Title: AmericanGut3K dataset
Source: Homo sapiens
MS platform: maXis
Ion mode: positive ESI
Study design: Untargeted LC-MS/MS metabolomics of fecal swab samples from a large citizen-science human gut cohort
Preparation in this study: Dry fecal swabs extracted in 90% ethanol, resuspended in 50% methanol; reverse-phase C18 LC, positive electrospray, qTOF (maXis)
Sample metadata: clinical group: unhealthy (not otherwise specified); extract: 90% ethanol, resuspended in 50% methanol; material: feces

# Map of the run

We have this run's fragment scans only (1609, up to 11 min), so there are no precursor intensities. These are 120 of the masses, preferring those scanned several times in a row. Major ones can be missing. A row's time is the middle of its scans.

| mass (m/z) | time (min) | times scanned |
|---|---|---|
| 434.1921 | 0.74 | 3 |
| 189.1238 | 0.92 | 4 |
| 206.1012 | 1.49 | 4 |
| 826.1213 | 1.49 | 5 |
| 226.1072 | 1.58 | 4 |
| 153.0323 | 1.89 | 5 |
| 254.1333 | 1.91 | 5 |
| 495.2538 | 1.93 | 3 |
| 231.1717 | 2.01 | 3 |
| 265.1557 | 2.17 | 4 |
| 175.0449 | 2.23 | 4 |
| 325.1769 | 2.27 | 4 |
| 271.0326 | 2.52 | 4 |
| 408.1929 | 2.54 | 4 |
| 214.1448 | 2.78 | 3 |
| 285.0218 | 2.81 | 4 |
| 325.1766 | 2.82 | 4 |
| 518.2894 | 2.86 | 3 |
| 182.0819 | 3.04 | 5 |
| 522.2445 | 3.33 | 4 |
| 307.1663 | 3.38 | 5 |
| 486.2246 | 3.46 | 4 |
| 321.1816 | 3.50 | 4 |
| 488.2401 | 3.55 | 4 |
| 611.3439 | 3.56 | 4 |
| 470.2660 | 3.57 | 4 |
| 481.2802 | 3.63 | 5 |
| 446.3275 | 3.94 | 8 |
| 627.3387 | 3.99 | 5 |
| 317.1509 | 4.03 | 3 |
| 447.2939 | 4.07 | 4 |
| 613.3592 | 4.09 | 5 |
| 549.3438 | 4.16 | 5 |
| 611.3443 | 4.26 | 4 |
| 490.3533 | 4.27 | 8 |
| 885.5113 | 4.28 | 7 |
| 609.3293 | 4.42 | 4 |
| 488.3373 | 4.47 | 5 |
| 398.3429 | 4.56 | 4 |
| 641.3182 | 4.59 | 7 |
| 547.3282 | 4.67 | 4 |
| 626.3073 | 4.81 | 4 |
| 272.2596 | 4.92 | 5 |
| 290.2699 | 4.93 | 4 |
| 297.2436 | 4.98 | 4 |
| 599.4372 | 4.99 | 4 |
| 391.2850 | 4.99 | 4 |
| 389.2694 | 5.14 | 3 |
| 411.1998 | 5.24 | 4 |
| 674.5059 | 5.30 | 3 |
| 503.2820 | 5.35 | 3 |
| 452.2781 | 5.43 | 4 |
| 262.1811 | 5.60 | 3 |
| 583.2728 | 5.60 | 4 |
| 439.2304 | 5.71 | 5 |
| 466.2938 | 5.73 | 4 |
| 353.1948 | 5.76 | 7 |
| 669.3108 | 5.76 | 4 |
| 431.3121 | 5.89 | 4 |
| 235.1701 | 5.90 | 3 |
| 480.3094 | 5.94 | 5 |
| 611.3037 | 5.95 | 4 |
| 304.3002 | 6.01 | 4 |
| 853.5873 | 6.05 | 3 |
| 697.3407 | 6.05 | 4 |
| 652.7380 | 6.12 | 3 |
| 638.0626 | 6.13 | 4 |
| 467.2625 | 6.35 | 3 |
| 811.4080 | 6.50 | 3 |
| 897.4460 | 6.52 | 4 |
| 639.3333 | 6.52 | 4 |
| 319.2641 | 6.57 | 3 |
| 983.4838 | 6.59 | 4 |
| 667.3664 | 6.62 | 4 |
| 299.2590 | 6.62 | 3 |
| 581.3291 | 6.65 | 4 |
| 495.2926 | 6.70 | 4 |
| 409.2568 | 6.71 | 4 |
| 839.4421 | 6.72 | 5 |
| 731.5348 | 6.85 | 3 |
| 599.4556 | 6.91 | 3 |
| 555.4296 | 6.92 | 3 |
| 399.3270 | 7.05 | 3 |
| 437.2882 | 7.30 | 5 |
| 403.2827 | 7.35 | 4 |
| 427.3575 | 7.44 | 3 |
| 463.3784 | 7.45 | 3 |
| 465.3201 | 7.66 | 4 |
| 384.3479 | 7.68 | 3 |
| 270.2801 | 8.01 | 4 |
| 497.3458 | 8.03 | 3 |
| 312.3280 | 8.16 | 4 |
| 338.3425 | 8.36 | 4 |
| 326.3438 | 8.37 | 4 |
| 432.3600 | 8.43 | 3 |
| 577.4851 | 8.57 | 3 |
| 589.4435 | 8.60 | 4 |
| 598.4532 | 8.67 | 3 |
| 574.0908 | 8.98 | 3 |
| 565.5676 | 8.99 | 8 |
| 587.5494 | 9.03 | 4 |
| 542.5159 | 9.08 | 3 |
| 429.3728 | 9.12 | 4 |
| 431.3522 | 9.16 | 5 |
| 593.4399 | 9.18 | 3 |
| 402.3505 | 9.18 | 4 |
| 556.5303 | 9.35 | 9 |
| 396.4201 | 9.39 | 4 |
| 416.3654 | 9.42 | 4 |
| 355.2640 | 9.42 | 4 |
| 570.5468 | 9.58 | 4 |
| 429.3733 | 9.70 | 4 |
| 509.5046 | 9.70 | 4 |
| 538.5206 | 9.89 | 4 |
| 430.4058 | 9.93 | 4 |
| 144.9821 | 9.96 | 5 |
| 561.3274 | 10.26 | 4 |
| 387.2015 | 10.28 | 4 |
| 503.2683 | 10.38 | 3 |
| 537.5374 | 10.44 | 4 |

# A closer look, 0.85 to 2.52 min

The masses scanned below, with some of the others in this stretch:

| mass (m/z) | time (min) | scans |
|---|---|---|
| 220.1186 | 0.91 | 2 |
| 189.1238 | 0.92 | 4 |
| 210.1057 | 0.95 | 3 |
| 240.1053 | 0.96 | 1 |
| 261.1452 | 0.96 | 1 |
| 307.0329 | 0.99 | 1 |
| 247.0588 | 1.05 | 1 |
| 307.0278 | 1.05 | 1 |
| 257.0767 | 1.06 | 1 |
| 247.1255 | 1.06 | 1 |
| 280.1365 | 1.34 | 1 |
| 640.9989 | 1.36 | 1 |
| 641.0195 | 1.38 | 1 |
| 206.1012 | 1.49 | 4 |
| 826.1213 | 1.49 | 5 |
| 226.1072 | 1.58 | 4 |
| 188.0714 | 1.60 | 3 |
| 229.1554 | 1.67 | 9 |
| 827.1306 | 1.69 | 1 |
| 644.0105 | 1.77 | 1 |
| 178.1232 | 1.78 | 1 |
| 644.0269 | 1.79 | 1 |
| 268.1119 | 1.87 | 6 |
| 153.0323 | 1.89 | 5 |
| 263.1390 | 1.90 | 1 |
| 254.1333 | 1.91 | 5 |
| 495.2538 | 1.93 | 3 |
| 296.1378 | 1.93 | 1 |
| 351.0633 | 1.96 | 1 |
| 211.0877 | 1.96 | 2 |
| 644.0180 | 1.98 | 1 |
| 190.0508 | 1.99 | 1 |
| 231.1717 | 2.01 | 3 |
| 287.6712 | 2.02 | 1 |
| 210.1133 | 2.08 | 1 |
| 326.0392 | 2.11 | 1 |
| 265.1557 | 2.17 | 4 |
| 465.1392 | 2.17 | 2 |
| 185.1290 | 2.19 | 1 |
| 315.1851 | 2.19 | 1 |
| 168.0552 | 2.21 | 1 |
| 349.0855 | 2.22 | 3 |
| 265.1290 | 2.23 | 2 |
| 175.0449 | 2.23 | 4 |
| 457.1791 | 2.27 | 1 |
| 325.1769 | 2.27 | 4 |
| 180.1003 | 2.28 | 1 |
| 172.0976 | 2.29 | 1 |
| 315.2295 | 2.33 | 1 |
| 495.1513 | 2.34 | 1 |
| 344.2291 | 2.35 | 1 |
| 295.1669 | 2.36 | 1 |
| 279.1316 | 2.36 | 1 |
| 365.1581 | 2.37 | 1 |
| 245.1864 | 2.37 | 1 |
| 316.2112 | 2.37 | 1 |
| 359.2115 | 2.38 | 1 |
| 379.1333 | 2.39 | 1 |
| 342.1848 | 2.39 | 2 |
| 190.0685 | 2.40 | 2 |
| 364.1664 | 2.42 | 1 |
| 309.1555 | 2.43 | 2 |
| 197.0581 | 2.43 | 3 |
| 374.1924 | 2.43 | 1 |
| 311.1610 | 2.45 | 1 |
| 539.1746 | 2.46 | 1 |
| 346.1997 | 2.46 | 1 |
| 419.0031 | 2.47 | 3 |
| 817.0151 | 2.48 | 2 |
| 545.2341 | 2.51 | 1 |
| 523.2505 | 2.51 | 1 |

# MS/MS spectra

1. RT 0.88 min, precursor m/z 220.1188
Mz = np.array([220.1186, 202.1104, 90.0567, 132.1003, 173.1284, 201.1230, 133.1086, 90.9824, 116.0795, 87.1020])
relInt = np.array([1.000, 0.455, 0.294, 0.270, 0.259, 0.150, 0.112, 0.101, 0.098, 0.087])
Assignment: Best ion formula, uncertain: C9H18NO5+.

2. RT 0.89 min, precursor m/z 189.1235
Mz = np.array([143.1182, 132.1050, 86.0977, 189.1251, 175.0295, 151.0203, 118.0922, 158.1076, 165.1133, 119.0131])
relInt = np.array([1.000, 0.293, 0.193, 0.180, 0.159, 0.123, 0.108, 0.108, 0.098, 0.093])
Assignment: Ion C8H17N2O3+, likely [M+H]+ of C8H16N2O3; structure open. Estimated probability 0.93. Class: Carboxylic acids and derivatives. This scan alone may not settle the call.
Peak formulas, by exact mass: m/z 189.1251 precursor | m/z 143.1182 C7H15N2O+

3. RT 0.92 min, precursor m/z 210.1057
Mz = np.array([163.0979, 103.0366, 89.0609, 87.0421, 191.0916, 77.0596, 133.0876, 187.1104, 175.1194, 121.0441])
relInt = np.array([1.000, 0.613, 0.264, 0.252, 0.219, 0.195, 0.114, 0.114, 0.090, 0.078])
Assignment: Unassigned.

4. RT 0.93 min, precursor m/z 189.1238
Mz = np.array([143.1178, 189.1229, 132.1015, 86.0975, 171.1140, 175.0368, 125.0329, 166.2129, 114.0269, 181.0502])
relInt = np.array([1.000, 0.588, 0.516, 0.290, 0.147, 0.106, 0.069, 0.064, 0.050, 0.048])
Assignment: Ion C8H17N2O3+, likely [M+H]+ of C8H16N2O3; structure open. Estimated probability 0.90. Class: Carboxylic acids and derivatives. This scan alone may not settle the call.
Peak formulas, by exact mass: m/z 189.1229 precursor | m/z 143.1178 C7H15N2O+ | m/z 132.1015 C6H14NO2+

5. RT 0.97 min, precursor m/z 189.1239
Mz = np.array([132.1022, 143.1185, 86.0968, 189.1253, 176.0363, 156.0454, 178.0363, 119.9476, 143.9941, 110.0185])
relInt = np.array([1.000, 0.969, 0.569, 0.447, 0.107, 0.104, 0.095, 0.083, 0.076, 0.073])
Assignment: Ion C8H17N2O3+, likely [M+H]+ of C8H16N2O3; structure open. This scan alone may not settle the call. Estimated probability 0.92.
Candidates for C8H16N2O3 [M+H]+, with the chance of each: Gly-Ile, CCC(C)C(NC(=O)CN)C(=O)O: 0.15 | other: 0.85
Peak formulas, by exact mass: m/z 143.1185 C7H15N2O+ | m/z 132.1022 C6H14NO2+ | m/z 86.0968 C5H12N+

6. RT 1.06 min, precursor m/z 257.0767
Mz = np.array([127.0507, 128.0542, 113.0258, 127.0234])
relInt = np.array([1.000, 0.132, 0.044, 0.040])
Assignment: Tentative formulas, best first: C10H13N2O6+ 0.10.

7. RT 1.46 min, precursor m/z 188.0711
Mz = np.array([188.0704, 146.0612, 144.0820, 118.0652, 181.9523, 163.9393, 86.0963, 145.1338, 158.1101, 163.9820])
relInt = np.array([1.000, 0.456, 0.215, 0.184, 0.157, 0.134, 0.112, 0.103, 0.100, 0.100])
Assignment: Ion formula C11H10NO2+; adduct and structure open.

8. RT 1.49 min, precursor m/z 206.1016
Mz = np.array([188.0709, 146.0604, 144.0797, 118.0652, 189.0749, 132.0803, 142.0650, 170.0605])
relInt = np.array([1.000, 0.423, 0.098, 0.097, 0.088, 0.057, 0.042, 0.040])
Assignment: Low-mass fragments fit 118.0652 C8H8N+.

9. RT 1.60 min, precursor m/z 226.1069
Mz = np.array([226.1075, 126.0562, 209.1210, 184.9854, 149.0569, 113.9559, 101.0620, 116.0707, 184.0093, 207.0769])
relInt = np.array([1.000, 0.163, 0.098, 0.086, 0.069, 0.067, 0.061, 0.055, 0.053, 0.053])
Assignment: Best ion formula, uncertain: C11H16NO4+. This ion alone may not settle the call.

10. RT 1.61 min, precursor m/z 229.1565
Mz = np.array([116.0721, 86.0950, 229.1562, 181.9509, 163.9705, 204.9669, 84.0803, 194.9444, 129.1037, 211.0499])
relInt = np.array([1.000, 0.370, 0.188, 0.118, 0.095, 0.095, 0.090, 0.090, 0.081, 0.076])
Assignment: No confident match or formula.

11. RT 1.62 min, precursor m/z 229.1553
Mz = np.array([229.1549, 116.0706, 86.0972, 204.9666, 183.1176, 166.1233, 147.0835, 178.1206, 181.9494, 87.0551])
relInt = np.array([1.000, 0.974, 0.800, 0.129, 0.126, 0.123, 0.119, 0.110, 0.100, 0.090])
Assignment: Ion C11H21N2O3+, likely [M+H]+ of C11H20N2O3; structure open. Estimated probability 0.89.
Candidates for C11H20N2O3 [M+H]+, with the chance of each: H-Ile-Pro-OH, CCC(C)C(N)C(=O)N1CCCC1C(=O)O: 0.16 | Leucylproline, CC(C)CC(N)C(=O)N1CCCC1C(=O)O: 0.11 | other: 0.73
Peak formulas, by exact mass: m/z 229.1549 precursor | m/z 166.1233 C10H16NO+ | m/z 116.0706 C5H10NO2+ | m/z 87.0551 C3H7N2O+ | m/z 86.0972 C5H12N+

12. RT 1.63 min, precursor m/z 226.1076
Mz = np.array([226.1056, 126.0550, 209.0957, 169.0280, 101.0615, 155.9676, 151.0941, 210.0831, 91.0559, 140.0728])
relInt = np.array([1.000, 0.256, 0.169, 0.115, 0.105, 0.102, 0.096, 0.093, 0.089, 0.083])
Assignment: Best ion formula, uncertain: C11H16NO4+. This spectrum alone may not be enough to confirm it.

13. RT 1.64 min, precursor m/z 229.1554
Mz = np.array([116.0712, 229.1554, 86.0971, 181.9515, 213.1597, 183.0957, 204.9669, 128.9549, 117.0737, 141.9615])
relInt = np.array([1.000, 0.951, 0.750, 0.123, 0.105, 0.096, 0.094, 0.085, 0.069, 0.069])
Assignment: Ion C11H21N2O3+, likely [M+H]+ of C11H20N2O3; structure open. Estimated probability 0.93. Class: Carboxylic acids and derivatives. This scan alone may not settle the call.
Candidates for C11H20N2O3 [M+H]+, with the chance of each: H-Ile-Pro-OH, CCC(C)C(N)C(=O)N1CCCC1C(=O)O: 0.17 | Leucylproline, CC(C)CC(N)C(=O)N1CCCC1C(=O)O: 0.13 | other: 0.70
Peak formulas, by exact mass: m/z 229.1554 precursor | m/z 116.0712 C5H10NO2+ | m/z 86.0971 C5H12N+

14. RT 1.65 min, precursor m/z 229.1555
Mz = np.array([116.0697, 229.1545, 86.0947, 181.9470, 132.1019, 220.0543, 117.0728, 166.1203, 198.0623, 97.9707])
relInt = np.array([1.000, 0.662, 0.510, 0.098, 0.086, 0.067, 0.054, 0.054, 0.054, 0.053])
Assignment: Ion C11H21N2O3+, likely [M+H]+ of C11H20N2O3; structure open. This scan alone may not settle the call. Estimated probability 0.93.
Candidates for C11H20N2O3 [M+H]+, with the chance of each: H-Ile-Pro-OH, CCC(C)C(N)C(=O)N1CCCC1C(=O)O: 0.17 | Leucylproline, CC(C)CC(N)C(=O)N1CCCC1C(=O)O: 0.13 | other: 0.70
Peak formulas, by exact mass: m/z 229.1545 precursor | m/z 132.1019 C6H14NO2+ | m/z 116.0697 C5H10NO2+

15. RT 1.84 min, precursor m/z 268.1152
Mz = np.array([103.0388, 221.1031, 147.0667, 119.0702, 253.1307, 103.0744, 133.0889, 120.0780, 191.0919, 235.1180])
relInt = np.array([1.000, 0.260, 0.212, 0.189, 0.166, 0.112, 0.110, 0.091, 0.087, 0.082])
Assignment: Tentative formulas, best first: C11H17F3NO3+ 0.11. Low-mass fragments fit 119.0702 C5H11O3+, 103.0388 C4H7O3+.

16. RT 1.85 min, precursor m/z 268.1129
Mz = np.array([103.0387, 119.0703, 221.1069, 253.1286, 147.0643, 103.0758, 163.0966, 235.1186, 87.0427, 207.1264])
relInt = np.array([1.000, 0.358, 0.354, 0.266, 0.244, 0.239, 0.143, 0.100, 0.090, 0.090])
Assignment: Low-mass fragments fit 103.0758 C5H11O2+, 103.0387 C4H7O3+.

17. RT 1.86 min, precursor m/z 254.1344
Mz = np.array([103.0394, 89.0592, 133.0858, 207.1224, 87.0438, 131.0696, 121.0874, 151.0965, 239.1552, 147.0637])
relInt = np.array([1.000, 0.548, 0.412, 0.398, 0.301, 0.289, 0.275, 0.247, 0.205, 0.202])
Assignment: Tentative formulas, best first: C8H20N3O6+ 0.18. Low-mass fragments fit 103.0394 C4H7O3+, 89.0592 C4H9O2+, 87.0438 C4H7O2+. Often a marker: 89.0592 (polyethylene glycol unit); isomers are possible.

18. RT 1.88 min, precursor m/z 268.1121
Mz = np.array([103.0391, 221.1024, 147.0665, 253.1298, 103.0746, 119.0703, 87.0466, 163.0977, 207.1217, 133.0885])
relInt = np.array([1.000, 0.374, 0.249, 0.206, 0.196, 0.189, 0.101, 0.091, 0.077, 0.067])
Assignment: Low-mass fragments fit 103.0391 C4H7O3+.

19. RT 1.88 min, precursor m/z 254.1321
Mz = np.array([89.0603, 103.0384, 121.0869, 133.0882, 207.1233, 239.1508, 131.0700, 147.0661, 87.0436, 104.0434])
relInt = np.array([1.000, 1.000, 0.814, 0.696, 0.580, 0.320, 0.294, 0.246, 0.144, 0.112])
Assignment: Unknown.

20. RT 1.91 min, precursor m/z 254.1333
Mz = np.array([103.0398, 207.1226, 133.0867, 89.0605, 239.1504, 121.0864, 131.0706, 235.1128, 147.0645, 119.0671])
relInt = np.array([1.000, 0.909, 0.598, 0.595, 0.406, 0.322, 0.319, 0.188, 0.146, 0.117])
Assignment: Reads as magnesium adduct ion (MgC8H21N3O3Na+). Estimated probability 0.52.

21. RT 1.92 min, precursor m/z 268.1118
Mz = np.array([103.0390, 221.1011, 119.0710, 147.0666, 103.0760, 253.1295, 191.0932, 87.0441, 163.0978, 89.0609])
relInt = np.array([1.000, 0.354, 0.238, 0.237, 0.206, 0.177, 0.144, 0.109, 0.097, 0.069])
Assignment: Low-mass fragments fit 103.0760 C5H11O2+, 87.0441 C4H7O2+.

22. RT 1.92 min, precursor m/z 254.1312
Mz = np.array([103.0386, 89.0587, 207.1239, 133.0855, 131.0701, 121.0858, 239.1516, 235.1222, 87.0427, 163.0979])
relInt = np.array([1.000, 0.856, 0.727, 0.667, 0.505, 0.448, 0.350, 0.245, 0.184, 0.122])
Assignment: No annotation.

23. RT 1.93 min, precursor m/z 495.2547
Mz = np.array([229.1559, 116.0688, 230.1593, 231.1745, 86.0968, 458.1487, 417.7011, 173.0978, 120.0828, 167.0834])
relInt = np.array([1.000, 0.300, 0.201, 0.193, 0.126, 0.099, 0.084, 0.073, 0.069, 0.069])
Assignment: Low-mass fragments fit 86.0968 C5H12N+.

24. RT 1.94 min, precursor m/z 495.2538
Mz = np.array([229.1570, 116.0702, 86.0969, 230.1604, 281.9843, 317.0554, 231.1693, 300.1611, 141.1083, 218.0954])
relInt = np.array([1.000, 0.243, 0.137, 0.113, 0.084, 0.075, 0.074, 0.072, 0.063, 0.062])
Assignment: Low-mass fragments fit 116.0702 C5H10NO2+, 86.0969 C5H12N+.

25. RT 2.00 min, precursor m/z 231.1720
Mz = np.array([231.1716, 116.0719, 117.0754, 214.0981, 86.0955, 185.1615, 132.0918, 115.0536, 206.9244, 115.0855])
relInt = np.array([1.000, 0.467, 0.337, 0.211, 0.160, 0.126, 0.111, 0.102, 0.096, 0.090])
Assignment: Low-mass fragments fit 115.0536 C9H7+.

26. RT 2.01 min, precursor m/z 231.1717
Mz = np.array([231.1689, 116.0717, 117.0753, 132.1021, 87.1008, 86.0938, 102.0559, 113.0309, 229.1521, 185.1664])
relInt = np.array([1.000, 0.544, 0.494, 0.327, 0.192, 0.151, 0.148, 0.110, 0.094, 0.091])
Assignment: Best ion formula, uncertain: C11H23N2O3+. This scan alone may not settle the call.

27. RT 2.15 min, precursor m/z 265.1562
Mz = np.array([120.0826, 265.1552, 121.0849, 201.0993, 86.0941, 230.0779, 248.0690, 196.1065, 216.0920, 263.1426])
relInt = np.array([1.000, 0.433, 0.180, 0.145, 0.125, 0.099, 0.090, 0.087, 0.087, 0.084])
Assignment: Ion formula C14H21N2O3+; adduct and structure open. This scan alone may not settle the call. Much of the strong signal is not assigned to this ion.

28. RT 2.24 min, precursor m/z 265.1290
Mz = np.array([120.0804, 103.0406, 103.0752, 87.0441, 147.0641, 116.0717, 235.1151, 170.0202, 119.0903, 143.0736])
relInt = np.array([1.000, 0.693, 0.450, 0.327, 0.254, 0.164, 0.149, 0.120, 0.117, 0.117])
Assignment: Tentative formulas, best first: C12H17N4O3+ 0.38. Mass differences fit C6H10O5 to 103.0752. Low-mass fragments fit 120.0804 C8H10N+, 87.0441 C4H7O2+. Often a marker: 120.0804 (phenylalanine immonium); isomers are possible.

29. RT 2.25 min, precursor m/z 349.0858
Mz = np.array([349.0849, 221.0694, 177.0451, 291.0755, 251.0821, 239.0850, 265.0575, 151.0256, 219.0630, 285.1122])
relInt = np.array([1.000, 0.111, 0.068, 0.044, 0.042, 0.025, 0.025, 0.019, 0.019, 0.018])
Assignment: Unassigned.

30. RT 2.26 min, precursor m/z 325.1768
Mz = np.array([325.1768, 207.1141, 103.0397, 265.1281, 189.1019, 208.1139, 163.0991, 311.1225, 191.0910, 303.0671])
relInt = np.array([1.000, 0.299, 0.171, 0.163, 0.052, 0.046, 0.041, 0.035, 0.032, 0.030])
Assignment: Best ion formula, uncertain: C16H25N2O5+. This scan alone may not settle the call.

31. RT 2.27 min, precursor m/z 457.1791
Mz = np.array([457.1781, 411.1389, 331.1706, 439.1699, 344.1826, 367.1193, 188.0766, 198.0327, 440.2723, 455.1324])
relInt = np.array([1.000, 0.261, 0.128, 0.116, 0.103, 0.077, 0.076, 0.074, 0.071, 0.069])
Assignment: Tentative formulas, best first: C23H27FN4O3P+ 0.16. Mass differences fit H2O to 439.1699.

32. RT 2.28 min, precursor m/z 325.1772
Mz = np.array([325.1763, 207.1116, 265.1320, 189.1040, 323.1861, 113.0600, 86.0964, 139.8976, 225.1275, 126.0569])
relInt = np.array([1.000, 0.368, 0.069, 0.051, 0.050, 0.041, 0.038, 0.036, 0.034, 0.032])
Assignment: Low-mass fragments fit 113.0600 C6H9O2+, 86.0964 C5H12N+.

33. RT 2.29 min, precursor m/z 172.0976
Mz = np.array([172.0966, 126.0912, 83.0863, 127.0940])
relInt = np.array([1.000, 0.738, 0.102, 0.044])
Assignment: Ion C8H14NO3+, likely [M+H]+ of C8H13NO3; structure open. Estimated probability 0.99. Class: Carboxylic acids and derivatives.
Peak formulas, by exact mass: m/z 172.0966 precursor | m/z 126.0912 C7H12NO+ | m/z 83.0863 C6H11+

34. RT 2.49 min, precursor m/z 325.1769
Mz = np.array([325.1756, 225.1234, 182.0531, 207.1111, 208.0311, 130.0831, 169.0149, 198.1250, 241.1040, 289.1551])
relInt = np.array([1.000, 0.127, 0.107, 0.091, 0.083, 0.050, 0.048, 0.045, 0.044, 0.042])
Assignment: Mass differences fit 2 H2O to 289.1551.

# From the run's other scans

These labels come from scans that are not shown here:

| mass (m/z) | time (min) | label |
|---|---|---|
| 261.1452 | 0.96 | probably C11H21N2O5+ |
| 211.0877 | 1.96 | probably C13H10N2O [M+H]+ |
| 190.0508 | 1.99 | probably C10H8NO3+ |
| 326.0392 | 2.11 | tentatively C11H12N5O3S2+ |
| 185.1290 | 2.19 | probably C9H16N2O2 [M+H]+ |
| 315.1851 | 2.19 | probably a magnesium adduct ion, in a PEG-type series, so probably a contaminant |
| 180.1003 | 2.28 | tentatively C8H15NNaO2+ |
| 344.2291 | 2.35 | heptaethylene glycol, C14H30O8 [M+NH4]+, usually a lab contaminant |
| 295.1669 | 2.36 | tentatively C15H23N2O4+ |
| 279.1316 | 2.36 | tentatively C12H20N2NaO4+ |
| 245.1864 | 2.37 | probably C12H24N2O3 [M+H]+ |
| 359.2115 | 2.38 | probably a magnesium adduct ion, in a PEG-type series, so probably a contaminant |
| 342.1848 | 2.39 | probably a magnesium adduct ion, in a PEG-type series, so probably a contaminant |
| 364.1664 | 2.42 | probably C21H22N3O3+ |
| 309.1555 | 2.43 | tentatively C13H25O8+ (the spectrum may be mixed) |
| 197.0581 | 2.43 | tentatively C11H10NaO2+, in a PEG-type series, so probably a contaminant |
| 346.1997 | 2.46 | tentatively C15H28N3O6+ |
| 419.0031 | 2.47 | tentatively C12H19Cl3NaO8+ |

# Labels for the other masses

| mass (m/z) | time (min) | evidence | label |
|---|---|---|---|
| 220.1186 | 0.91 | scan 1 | tentatively C9H18NO5+ |
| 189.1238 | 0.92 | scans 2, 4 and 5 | probably C8H16N2O3 [M+H]+ |
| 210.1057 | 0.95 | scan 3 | unknown |
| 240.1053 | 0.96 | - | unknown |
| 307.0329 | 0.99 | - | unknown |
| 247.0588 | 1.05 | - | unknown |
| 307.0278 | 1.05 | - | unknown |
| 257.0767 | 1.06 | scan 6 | unknown |
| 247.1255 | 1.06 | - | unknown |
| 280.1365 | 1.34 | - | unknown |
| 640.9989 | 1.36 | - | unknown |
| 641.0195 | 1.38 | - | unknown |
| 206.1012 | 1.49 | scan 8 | unknown |
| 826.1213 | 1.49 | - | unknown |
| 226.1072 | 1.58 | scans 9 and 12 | tentatively C11H16NO4+ |
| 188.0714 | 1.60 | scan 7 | probably C11H10NO2+ |
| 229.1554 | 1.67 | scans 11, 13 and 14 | probably C11H20N2O3 [M+H]+ |
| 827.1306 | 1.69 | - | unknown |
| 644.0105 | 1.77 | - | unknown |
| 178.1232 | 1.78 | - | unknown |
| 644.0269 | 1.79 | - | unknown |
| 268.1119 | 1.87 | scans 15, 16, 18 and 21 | unknown |
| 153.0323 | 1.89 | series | likely an ethoxylated polymer, one of a series 44.026 Da apart in neutral mass |
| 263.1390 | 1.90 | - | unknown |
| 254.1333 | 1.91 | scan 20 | probably a magnesium adduct ion |
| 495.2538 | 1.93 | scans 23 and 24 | unknown |
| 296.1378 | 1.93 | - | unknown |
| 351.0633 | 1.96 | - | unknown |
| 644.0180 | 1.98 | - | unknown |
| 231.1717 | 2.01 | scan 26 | tentatively C11H23N2O3+ |
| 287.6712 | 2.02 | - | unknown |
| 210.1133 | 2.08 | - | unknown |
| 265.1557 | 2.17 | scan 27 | probably C14H21N2O3+ (the spectrum may be mixed) |
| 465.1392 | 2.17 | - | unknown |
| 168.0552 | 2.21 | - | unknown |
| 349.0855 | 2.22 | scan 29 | unknown |
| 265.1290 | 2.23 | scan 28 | unknown |
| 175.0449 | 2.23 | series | likely an ethoxylated polymer, one of a series 44.026 Da apart in neutral mass |
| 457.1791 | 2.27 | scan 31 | unknown |
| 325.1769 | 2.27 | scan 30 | tentatively C16H25N2O5+ |
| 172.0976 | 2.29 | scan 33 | probably C8H13NO3 [M+H]+ |
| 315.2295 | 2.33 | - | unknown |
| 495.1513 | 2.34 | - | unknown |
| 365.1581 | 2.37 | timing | probably [M+K]+ of the molecule that gives 344.2291 (heptaethylene glycol), usually a lab contaminant |
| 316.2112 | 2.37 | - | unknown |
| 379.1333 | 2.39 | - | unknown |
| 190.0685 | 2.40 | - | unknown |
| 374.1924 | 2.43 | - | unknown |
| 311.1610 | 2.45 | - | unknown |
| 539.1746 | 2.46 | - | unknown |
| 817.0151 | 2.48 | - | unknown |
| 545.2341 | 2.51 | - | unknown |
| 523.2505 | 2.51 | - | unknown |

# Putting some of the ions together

- At 2.35 min, 2 masses probably come from one molecule, heptaethylene glycol (C14H30O8), usually a lab contaminant: 344.2291 [M+NH4]+ and 365.1581 [M+K]+.